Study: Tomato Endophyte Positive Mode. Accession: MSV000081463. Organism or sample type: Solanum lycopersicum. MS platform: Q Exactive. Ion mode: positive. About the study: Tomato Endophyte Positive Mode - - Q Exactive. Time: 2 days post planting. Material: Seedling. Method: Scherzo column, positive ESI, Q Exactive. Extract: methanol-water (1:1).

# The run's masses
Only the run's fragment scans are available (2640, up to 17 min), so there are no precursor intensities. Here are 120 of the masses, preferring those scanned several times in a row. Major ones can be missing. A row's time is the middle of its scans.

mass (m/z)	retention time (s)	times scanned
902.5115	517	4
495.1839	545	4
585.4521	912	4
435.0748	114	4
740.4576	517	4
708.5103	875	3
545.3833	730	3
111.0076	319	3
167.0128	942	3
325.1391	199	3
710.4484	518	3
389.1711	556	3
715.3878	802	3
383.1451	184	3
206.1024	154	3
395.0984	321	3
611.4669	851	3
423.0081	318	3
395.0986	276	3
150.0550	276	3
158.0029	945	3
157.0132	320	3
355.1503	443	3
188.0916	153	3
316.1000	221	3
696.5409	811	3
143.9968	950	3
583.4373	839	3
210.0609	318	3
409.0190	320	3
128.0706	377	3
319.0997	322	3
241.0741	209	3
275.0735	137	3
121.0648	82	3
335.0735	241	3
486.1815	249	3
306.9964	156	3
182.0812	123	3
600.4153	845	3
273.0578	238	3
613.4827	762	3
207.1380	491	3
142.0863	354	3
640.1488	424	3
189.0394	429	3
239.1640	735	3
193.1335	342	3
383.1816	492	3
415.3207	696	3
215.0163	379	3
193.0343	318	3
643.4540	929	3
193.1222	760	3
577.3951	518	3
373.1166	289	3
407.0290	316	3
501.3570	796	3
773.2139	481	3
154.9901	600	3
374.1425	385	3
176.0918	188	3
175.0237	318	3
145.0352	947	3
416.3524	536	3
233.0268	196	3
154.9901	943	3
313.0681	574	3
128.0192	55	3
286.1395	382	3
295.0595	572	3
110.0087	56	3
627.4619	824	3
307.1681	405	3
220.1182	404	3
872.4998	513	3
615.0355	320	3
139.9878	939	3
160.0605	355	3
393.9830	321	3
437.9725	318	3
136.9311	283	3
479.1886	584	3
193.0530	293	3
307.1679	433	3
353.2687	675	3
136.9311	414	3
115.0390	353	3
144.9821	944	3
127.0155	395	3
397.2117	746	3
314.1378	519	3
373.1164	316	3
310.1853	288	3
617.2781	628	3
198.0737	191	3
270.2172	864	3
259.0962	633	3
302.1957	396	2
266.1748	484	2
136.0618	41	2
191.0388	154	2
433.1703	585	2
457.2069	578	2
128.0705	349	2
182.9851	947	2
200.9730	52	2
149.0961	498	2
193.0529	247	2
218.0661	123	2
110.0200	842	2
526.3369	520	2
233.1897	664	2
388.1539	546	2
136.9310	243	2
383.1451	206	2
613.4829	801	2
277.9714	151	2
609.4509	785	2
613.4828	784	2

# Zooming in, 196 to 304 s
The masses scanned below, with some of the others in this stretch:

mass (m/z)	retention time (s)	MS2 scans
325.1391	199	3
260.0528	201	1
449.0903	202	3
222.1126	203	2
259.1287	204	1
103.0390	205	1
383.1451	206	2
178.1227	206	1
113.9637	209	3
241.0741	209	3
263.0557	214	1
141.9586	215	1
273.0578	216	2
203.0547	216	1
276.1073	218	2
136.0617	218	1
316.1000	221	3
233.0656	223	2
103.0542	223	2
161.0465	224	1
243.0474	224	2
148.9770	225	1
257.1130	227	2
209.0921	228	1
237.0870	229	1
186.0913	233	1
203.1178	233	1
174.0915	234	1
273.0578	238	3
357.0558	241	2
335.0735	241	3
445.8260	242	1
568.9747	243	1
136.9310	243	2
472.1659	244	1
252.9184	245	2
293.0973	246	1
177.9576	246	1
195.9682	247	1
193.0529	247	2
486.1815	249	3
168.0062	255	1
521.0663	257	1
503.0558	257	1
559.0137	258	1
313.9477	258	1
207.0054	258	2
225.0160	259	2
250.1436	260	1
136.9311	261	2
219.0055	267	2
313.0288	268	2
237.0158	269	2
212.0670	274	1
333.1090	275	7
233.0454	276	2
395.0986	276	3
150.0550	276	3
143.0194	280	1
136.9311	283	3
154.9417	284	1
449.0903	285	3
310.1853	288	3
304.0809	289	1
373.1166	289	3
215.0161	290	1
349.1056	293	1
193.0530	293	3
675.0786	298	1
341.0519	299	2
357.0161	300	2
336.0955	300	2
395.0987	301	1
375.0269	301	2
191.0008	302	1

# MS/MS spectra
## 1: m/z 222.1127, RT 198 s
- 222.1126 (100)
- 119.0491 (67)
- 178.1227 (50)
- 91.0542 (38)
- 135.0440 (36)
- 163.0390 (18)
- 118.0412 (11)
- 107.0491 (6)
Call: Ion formula C12H16NO3+; adduct and structure open.
Assigned peaks:
  91.0542 = C7H7+
  107.0491 = C7H7O+
  118.0412 = C8H6O+•
  119.0491 = C8H7O+
  135.0440 = C8H7O2+ loss of C4H9NO
  163.0390 = C9H7O3+ loss of C3H9N
  178.1227 = C11H16NO+ loss of CO2
  222.1126 = precursor

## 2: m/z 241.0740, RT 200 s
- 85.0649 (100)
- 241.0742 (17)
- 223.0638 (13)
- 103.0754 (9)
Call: Likely formula C8H16O6S ([M+H]+, ion C8H17O6S+).
Assigned peaks:
  85.0649 = C5H9O+
  103.0754 = C5H11O2+
  223.0638 = C8H15O5S+ loss of H2O
  241.0742 = precursor

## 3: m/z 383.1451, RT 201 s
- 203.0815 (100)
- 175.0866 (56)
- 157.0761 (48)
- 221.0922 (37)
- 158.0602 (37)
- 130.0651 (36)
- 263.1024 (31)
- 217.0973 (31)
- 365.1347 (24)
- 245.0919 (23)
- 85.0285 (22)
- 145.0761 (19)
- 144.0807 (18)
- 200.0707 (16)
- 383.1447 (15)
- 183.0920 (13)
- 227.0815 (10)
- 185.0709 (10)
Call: Likely formula C17H22N2O8 ([M+H]+, ion C17H23N2O8+).
Assigned peaks:
  85.0285 = C4H5O2+
  130.0651 = C9H8N+
  144.0807 = C10H10N+
  145.0761 = C9H9N2+
  157.0761 = C10H9N2+
  158.0602 = C10H8NO+
  175.0866 = C10H11N2O+
  183.0920 = C12H11N2+
  185.0709 = C11H9N2O+
  200.0707 = C12H10NO2+
  203.0815 = C11H11N2O2+
  217.0973 = C12H13N2O2+
  221.0922 = C11H13N2O3+
  245.0919 = C13H13N2O3+
  263.1024 = C13H15N2O4+
  365.1347 = C17H21N2O7+ loss of H2O
  383.1447 = precursor

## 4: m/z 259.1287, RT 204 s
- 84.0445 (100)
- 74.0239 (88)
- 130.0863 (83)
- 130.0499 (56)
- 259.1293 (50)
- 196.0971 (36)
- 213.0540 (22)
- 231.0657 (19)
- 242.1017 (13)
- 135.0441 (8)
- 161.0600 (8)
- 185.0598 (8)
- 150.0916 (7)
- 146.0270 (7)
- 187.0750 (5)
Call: Likely formula C11H18N2O5 ([M+H]+, ion C11H19N2O5+). Likely class: Carboxylic acids and derivatives.
Assigned peaks:
  74.0239 = C2H4NO2+
  84.0445 = C4H6NO+
  130.0499 = C5H8NO3+
  130.0863 = C6H12NO2+
  135.0441 = C8H7O2+
  150.0916 = C9H12NO+
  161.0600 = C10H9O2+
  196.0971 = C10H14NO3+ loss of CH5NO2
  242.1017 = C11H16NO5+ loss of NH3
  259.1293 = precursor
Ranked candidates for C11H18N2O5 [M+H]+:
  C=C(C)CC(NC(=O)CCC(N)C(=O)O)C(=O)O (in silico) 0.12
  none of these 0.88

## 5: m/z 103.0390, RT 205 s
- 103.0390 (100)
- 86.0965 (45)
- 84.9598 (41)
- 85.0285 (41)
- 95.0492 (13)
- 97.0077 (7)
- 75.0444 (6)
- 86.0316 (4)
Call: Losses from the precursor: H2O to 85.0285, CO to 75.0444. Low-mass fragments fit 85.0285 C4H5O2+, 75.0444 C3H7O2+. Formula: undetermined. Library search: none.

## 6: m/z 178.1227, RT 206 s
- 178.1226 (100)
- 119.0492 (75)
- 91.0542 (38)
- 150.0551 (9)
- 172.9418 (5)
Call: Ion formula C11H16NO+; adduct and structure open.
Assigned peaks:
  91.0542 = C7H7+ loss of C4H9NO
  119.0492 = C8H7O+ loss of C3H9N
  178.1226 = precursor
Ranked candidates for C11H16NO [M]+:
  [(E)-2-(4-hydroxyphenyl)ethenyl]-trimethylazanium, C[N+](C)(C)C=Cc1ccc(O)cc1 0.12
  trimethyl(phenacyl)azanium, C[N+](C)(C)CC(=O)c1ccccc1 0.10
  trimethyl-(4-methylbenzoyl)azanium, Cc1ccc(C(=O)[N+](C)(C)C)cc1 0.06
  (2-formylphenyl)methyl-trimethylazanium, C[N+](C)(C)Cc1ccccc1C=O 0.05
  none of these 0.67

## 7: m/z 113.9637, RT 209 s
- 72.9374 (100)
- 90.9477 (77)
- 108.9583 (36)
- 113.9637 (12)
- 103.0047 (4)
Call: Probably not a sample metabolite as such: iron adduct ion, FeC2H4NO+.

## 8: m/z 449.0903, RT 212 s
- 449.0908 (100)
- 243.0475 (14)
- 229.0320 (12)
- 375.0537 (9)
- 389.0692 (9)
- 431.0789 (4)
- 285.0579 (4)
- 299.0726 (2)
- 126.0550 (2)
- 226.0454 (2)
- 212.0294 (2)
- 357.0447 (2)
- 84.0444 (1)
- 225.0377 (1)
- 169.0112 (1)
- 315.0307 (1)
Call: Tentative composition C15H22NaO14+.
Assigned peaks:
  169.0112 = C5H6NaO5+
  225.0377 = C8H10NaO6+
  229.0320 = C7H10NaO7+
  243.0475 = C8H12NaO7+
  285.0579 = C10H14NaO8+
  299.0726 = C11H16NaO8+
  357.0447 = C14H13O11+
  375.0537 = C12H16NaO12+ loss of C3H6O2
  389.0692 = C13H18NaO12+ loss of C2H4O2
  431.0789 = C15H20NaO13+ loss of H2O
  449.0908 = precursor

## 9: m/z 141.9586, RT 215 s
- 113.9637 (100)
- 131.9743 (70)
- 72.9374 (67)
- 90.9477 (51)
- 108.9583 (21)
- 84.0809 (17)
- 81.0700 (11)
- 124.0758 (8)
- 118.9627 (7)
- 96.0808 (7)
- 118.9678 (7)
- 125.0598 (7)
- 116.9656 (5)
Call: Likely inorganic or metal-containing ion.

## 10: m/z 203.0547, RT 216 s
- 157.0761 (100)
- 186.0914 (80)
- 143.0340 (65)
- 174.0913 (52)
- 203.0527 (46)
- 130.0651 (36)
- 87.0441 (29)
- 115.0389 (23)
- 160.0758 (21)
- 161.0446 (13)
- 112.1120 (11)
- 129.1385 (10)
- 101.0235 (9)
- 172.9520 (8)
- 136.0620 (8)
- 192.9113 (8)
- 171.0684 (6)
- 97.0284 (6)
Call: Tentative composition C8H11O6+. The call may need more than this one scan. Some main peaks are unassigned, so the spectrum may be mixed.

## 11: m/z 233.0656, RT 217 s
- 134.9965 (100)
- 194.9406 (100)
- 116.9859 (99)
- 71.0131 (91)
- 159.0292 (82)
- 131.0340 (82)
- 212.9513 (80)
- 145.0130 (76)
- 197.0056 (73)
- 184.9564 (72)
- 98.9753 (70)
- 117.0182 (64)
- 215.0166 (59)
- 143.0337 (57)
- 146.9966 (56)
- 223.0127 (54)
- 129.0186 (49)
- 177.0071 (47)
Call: Ion formula C9H13O7+; adduct and structure open. This scan alone may not settle the call. Some main peaks are unassigned, so the spectrum may be mixed.

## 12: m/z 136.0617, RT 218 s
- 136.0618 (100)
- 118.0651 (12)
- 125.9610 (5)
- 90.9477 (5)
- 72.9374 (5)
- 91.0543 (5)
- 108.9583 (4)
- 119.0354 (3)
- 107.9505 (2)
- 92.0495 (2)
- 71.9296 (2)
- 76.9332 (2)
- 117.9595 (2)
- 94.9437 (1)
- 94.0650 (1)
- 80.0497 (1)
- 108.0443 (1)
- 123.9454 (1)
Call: Tentative composition C5H6N5+.

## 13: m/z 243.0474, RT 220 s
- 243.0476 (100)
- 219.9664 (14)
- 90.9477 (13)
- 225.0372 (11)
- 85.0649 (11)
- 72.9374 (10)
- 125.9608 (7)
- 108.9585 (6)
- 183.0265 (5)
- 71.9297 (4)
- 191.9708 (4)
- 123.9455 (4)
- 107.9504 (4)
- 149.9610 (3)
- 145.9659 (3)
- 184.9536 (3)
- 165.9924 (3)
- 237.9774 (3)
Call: Tentative composition C8H12NaO7+. This scan alone may not settle the call.

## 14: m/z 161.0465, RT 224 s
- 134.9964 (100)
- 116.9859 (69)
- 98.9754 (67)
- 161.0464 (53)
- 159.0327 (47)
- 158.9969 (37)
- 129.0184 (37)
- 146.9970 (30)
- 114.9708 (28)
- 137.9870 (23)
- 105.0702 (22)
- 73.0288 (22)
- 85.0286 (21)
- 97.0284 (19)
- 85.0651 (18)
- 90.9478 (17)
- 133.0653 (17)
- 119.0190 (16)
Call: Low-mass fragments fit 129.0184 C5H5O4+, 97.0284 C5H5O2+, 85.0651 C5H9O+, 85.0286 C4H5O2+, 73.0288 C3H5O2+. Formula: undetermined. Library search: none.

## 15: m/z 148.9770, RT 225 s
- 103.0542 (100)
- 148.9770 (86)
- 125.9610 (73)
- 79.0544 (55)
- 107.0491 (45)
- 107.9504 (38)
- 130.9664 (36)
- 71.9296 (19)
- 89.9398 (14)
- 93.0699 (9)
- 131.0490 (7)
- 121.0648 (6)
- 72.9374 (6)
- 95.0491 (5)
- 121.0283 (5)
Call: Probably not a sample metabolite as such: iron adduct ion, FeC2H7NO3+.

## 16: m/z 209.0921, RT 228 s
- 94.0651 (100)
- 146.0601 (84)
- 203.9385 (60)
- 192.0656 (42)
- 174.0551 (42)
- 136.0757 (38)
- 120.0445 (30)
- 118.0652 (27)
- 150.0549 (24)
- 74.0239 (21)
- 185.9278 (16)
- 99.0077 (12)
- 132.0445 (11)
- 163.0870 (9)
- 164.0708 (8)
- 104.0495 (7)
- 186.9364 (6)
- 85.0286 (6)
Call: [M+H]+ of Kynurenine (C10H12N2O3); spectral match. Nc1ccccc1C(=O)CC(N)C(=O)O.
Assigned peaks:
  74.0239 = C2H4NO2+
  94.0651 = C6H8N+
  99.0077 = C4H3O3+
  104.0495 = C7H6N+
  118.0652 = C8H8N+ loss of C2H5NO3
  120.0445 = C7H6NO+ loss of C3H7NO2
  132.0445 = C8H6NO+ loss of C2H7NO2
  136.0757 = C8H10NO+ loss of C2H3NO2
  146.0601 = C9H8NO+ loss of CH5NO2
  150.0549 = C8H8NO2+ loss of C2H5NO
  163.0870 = C9H11N2O+ loss of CH2O2
  164.0708 = C9H10NO2+ loss of CH3NO
  174.0551 = C10H8NO2+ loss of H2O + NH3
  192.0656 = C10H10NO3+ loss of NH3

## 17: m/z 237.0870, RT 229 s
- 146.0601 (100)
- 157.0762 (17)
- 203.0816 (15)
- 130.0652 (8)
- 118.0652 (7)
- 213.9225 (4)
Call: Likely formula C11H12N2O4 ([M+H]+, ion C11H13N2O4+).
Assigned peaks:
  118.0652 = C8H8N+
  130.0652 = C9H8N+
  146.0601 = C9H8NO+ loss of C2H5NO3
  157.0762 = C10H9N2+ loss of CH4O4
Ranked candidates for C11H12N2O4 [M+H]+:
  O=C(O)C1CC2(OO)c3ccccc3NC2N1 0.22
  NC(CC12OOC1Nc1ccccc12)C(=O)O 0.11
  Formylkynurenine, NC(CC(=O)c1ccccc1NC=O)C(=O)O 0.08
  O=C(O)C1CC2c3ccccc3N(O)C2(O)N1 0.07
  2-amino-3-[(3S)-3-hydroperoxyindol-3-yl]propanoic acid, NC(CC1(OO)C=Nc2ccccc21)C(=O)O 0.06
  none of these 0.46

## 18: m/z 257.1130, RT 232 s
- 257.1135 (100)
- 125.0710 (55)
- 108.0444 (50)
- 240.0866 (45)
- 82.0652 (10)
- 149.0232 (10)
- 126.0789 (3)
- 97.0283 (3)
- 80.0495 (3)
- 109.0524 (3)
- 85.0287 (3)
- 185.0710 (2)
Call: [M+H]+ of C11H16N2O5; best candidate, uncertain: 1-(beta-Ribofuranosyl)-1,4-dihydronicotinamide, NC(=O)C1=CN(C2OC(CO)C(O)C2O)C=CC1.
Assigned peaks:
  80.0495 = C5H6N+
  82.0652 = C5H8N+
  85.0287 = C4H5O2+
  97.0283 = C5H5O2+
  108.0444 = C6H6NO+
  125.0710 = C6H9N2O+
  149.0232 = C8H5O3+
  185.0710 = C11H9N2O+
  240.0866 = C11H14NO5+ loss of NH3
  257.1135 = precursor
Ranked candidates for C11H16N2O5 [M+H]+:
  1-(beta-Ribofuranosyl)-1,4-dihydronicotinamide, NC(=O)C1=CN(C2OC(CO)C(O)C2O)C=CC1 0.57
  NC(=O)C1=CN(C2(O)COC(CO)C2O)C=CC1 0.03
  none of these 0.40

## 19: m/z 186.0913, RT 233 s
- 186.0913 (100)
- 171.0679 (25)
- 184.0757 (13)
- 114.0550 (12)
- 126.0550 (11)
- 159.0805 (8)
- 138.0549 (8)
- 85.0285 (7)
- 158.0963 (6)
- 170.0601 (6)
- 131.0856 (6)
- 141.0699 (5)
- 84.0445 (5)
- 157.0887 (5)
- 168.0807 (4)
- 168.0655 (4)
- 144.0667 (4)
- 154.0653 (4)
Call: Losses from the precursor: H2O to 168.0807, HCN to 159.0805, CO to 158.0963, CH3NO to 141.0699. Low-mass fragments fit 158.0963 C11H12N+, 141.0699 C11H9+, 131.0856 C10H11+. Formula: undetermined. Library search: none.

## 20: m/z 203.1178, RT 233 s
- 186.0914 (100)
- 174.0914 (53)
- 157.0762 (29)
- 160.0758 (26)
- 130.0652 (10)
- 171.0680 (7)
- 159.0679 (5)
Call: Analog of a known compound (COc1cc2c(cn1)C1NCCC1CC2); mass difference -2.0157, -H2. 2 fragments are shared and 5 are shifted. Formula C12H14N2O, [M+H]+. The formula is firmer than the structure.
Assigned peaks:
  130.0652 = C9H8N+ loss of C3H7NO
  160.0758 = C10H10NO+ loss of C2H5N
  174.0914 = C11H12NO+ loss of CH3N
  186.0914 = C12H12NO+ loss of NH3

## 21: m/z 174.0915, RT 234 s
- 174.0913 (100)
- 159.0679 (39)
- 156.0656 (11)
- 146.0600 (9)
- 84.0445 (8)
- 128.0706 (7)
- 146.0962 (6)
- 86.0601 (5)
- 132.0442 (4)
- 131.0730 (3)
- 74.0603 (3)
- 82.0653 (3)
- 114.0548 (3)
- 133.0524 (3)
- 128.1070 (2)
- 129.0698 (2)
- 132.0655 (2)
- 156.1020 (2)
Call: Ion formula C11H12NO+; adduct and structure open. Possibly formed in the source.
Assigned peaks:
  74.0603 = C3H8NO+
  82.0653 = C5H8N+ loss of C6H4O
  84.0445 = C4H6NO+ loss of C7H6
  86.0601 = C4H8NO+ loss of C7H4
  129.0698 = C10H9+ loss of CH3NO
  132.0442 = C8H6NO+ loss of C3H6
  146.0600 = C9H8NO+ loss of C2H4
  146.0962 = C10H12N+ loss of CO
  159.0679 = C10H9NO+•
  174.0913 = precursor

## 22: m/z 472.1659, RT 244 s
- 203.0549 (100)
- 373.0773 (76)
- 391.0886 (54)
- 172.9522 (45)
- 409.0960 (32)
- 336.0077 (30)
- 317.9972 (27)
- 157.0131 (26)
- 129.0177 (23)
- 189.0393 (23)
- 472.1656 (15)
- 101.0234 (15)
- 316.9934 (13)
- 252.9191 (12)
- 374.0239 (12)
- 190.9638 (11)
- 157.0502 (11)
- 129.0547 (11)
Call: Likely formula C17H26O14 ([M+NH4]+, ion C17H30NO14+).
Assigned peaks:
  101.0234 = C4H5O3+
  129.0177 = C5H5O4+
  129.0547 = C6H9O3+
  157.0131 = C6H5O5+
  157.0502 = C7H9O4+
  189.0393 = C7H9O6+
  203.0549 = C8H11O6+
  373.0773 = C15H17O11+
  391.0886 = C15H19O12+
  409.0960 = C15H21O13+
  472.1656 = precursor

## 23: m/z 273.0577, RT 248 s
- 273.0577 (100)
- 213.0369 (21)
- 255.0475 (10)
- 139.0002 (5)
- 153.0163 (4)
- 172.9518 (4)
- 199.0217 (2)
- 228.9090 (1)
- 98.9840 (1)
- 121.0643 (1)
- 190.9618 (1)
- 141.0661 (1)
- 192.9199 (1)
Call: Likely formula C9H14O8 ([M+Na]+, ion C9H14NaO8+).
Assigned peaks:
  121.0643 = C8H9O+
  139.0002 = C4H4NaO4+
  153.0163 = C5H6NaO4+
  199.0217 = C6H8NaO6+ loss of C3H6O2
  213.0369 = C7H10NaO6+ loss of C2H4O2
  255.0475 = C9H12NaO7+ loss of H2O
  273.0577 = precursor
Ranked candidates for C9H14O8 [M+Na]+:
  O=C1OC(C(O)CO)C(OCC(O)CO)=C1O 0.11
  none of these 0.89

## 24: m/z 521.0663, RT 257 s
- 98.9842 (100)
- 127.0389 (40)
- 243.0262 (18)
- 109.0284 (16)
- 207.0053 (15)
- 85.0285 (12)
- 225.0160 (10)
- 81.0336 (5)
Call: Ion formula C12H27O18P2+; adduct and structure open.
Assigned peaks:
  81.0336 = C5H5O+
  85.0285 = C4H5O2+
  98.9842 = H4O4P+
  109.0284 = C6H5O2+
  127.0389 = C6H7O3+
  207.0053 = C6H8O6P+
  225.0160 = C6H10O7P+
  243.0262 = C6H12O8P+

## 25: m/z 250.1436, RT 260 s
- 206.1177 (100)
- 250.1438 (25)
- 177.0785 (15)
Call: Ion formula C14H20NO3+; adduct and structure open.
Assigned peaks:
  177.0785 = C10H11NO2+•
  206.1177 = C12H16NO2+ loss of C2H4O
  250.1438 = precursor

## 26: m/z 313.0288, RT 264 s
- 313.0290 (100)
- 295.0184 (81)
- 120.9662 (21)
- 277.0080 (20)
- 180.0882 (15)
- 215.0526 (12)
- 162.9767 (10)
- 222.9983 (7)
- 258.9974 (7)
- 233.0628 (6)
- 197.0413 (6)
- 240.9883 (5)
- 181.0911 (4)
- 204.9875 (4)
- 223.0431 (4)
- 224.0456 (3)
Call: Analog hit: Glucose 6-phosphate | O=P(O)(O)OCC1OC(O)C(O)C(O)C1O | [M+Na]+ | delta +30.0106 | +CH2O. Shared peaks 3, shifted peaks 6. Formula C7H15O10P, [M+Na]+. Treat the relationship as a lead only.
Assigned peaks:
  162.9767 = C2H5NaO5P+
  215.0526 = C7H12NaO6+ loss of H3PO4
  222.9983 = C4H9NaO7P+ loss of C3H6O3
  233.0628 = C7H14NaO7+ loss of HPO3
  295.0184 = C7H13NaO9P+ loss of H2O
  313.0290 = precursor

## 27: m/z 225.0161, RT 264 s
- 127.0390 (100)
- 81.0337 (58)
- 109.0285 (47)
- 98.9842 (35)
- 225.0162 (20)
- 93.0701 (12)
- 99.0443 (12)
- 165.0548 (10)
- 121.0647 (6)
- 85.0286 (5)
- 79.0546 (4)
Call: Ion formula C6H10O7P+; adduct and structure open.
Assigned peaks:
  79.0546 = C6H7+
  81.0337 = C5H5O+
  85.0286 = C4H5O2+
  98.9842 = H4O4P+
  99.0443 = C5H7O2+
  109.0285 = C6H5O2+
  127.0390 = C6H7O3+ loss of H3PO4
  225.0162 = precursor
Ranked candidates:
  O=P1(O)OCC2OC(O)C(O)C(O)C2O1 as [M+H-H2O]+ 0.06
  O=C1C=CC(C(O)COP(=O)(O)O)O1 as [M+H]+ 0.04
  O=C1COP(=O)(O)OCC(O)C(O)C1O as [M+H-H2O]+ 0.04
  none of these 0.86

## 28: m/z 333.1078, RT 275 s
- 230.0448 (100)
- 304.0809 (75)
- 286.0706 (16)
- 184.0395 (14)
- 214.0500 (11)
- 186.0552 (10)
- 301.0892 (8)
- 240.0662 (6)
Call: Tentative composition C16H17N2O6+. This scan alone may not settle the call.
Assigned peaks:
  184.0395 = C11H6NO2+
  186.0552 = C11H8NO2+
  214.0500 = C12H8NO3+
  230.0448 = C12H8NO4+
  240.0662 = C14H10NO3+ loss of C2H7NO3
  286.0706 = C15H12NO5+ loss of CH5NO
  304.0809 = C15H14NO6+ loss of CH3N
Ranked candidates for C16H16N2O6 [M+H]+:
  Desidustat, O=C(O)CNC(=O)c1c(O)c2ccccc2n(OCC2CC2)c1=O 0.11
  O=C(O)CCC1(C(=O)O)NC(C(=O)O)Cc2c1[nH]c1ccccc21 0.03
  none of these 0.86

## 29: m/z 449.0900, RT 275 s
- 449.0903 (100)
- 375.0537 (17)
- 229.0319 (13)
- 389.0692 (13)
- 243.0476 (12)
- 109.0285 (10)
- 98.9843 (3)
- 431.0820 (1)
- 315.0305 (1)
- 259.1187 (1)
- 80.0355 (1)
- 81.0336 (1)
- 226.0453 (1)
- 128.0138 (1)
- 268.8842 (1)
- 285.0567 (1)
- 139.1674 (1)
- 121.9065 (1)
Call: Tentative composition C15H22NaO14+.
Assigned peaks:
  81.0336 = C5H5O+
  109.0285 = C6H5O2+
  229.0319 = C7H10NaO7+
  243.0476 = C8H12NaO7+
  259.1187 = C12H19O6+
  375.0537 = C12H16NaO12+ loss of C3H6O2
  389.0692 = C13H18NaO12+ loss of C2H4O2
  449.0903 = precursor

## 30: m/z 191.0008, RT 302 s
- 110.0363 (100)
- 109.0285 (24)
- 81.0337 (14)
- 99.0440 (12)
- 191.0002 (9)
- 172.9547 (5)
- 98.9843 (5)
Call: [M+H]+ of C6H6O5S; best candidate, uncertain: Dobesilic acid, O=S(=O)(O)c1cc(O)ccc1O.
Assigned peaks:
  81.0337 = C5H5O+
  99.0440 = C5H7O2+ loss of CO3S
  109.0285 = C6H5O2+ loss of H2O3S
  110.0363 = C6H6O2+•
  191.0002 = precursor
Ranked candidates for C6H6O5S [M+H]+:
  Dobesilic acid, O=S(=O)(O)c1cc(O)ccc1O 0.52
  3,5-dihydroxybenzenesulfonic acid, O=S(=O)(O)c1cc(O)cc(O)c1 0.12
  3,4-dihydroxybenzenesulfonic acid, O=S(=O)(O)c1ccc(O)c(O)c1 0.05
  none of these 0.31

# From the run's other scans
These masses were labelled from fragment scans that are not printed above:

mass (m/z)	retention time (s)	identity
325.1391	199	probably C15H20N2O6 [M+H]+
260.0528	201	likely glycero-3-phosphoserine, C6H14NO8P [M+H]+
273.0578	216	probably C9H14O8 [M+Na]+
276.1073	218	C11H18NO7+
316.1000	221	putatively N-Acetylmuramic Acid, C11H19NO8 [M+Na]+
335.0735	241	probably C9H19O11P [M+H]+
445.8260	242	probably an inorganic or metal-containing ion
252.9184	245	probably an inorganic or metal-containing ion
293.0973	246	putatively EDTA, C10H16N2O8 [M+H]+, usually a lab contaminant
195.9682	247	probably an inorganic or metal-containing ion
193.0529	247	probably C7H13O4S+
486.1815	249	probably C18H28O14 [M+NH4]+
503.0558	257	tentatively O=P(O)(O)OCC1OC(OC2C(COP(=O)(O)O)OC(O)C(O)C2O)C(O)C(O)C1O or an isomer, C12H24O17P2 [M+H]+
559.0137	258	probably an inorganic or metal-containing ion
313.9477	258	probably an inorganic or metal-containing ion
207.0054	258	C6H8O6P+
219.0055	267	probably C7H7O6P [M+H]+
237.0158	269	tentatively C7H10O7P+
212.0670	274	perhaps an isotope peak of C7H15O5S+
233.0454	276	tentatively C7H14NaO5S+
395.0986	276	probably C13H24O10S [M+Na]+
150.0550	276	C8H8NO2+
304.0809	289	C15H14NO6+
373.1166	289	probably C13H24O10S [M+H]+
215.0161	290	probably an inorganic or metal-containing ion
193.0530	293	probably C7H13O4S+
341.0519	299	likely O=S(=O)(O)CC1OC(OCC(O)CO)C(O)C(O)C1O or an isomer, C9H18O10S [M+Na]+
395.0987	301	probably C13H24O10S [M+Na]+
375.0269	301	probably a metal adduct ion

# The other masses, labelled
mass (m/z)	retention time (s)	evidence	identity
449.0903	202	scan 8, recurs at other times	tentatively C15H22NaO14+ (perhaps background, or a peak's tail)
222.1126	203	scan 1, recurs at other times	C12H16NO3+ (perhaps background, or a peak's tail)
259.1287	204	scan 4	probably C11H18N2O5 [M+H]+
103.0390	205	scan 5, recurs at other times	not assigned (perhaps background, or a peak's tail)
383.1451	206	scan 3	probably C17H22N2O8 [M+H]+
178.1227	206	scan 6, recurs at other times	C11H16NO+ (perhaps background, or a peak's tail)
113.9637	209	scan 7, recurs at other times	probably an iron adduct ion (perhaps background, or a peak's tail)
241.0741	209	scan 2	probably C8H16O6S [M+H]+
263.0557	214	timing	probably [M+Na]+ of the molecule that gives 241.0741 (C8H16O6S)
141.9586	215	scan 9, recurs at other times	probably an inorganic or metal-containing ion (perhaps background, or a peak's tail)
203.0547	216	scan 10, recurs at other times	tentatively C8H11O6+ (the spectrum may be mixed) (perhaps background, or a peak's tail)
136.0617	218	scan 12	tentatively C5H6N5+
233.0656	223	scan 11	probably C9H13O7+ (the spectrum may be mixed)
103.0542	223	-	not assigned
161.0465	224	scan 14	not assigned
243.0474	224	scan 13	tentatively C8H12NaO7+
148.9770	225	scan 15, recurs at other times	probably an iron adduct ion (perhaps background, or a peak's tail)
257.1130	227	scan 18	tentatively 1-(beta-Ribofuranosyl)-1,4-dihydronicotinamide, C11H16N2O5 [M+H]+
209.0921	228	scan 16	putatively Kynurenine, C10H12N2O3 [M+H]+
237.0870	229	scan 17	probably C11H12N2O4 [M+H]+
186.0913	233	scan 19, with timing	probably [M+H-NH3]+ of the molecule that gives 203.1178 (C12H14N2O)
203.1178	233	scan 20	probably C12H14N2O [M+H]+
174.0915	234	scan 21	C11H12NO+
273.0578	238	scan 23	probably C9H14O8 [M+Na]+
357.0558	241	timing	probably [M+Na]+ of the molecule that gives 335.0735 (C9H19O11P)
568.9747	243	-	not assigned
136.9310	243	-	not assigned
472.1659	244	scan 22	probably C17H26O14 [M+NH4]+
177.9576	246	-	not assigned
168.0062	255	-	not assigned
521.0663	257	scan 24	C12H27O18P2+
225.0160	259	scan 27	C6H10O7P+
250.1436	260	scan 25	C14H20NO3+
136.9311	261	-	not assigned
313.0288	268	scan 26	probably C7H15O10P [M+Na]+
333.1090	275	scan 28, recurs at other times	tentatively C16H17N2O6+ (perhaps background, or a peak's tail)
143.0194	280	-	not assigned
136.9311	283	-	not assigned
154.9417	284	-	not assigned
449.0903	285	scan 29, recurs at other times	tentatively C15H22NaO14+ (perhaps background, or a peak's tail)
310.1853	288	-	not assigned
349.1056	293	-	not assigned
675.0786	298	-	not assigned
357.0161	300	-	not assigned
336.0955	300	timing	probably [M+NH4]+ of the molecule that gives 341.0519 (likely O=S(=O)(O)CC1OC(OCC(O)CO)C(O)C(O)C1O or an isomer)
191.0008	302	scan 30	tentatively Dobesilic acid, C6H6O5S [M+H]+

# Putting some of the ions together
- At 209 s, 2 masses probably come from one molecule, C8H16O6S: 241.0741 [M+H]+ and 263.0557 [M+Na]+.
- At 233 s, 2 masses probably come from one molecule, C12H14N2O: 203.1178 [M+H]+ and 186.0913 [M+H-NH3]+.
- At 241 s, 2 masses probably come from one molecule, C9H19O11P: 335.0735 [M+H]+ and 357.0558 [M+Na]+.
- At 299 s, 2 masses probably come from one molecule, likely O=S(=O)(O)CC1OC(OCC(O)CO)C(O)C(O)C1O or an isomer (C9H18O10S): 341.0519 [M+Na]+ and 336.0955 [M+NH4]+.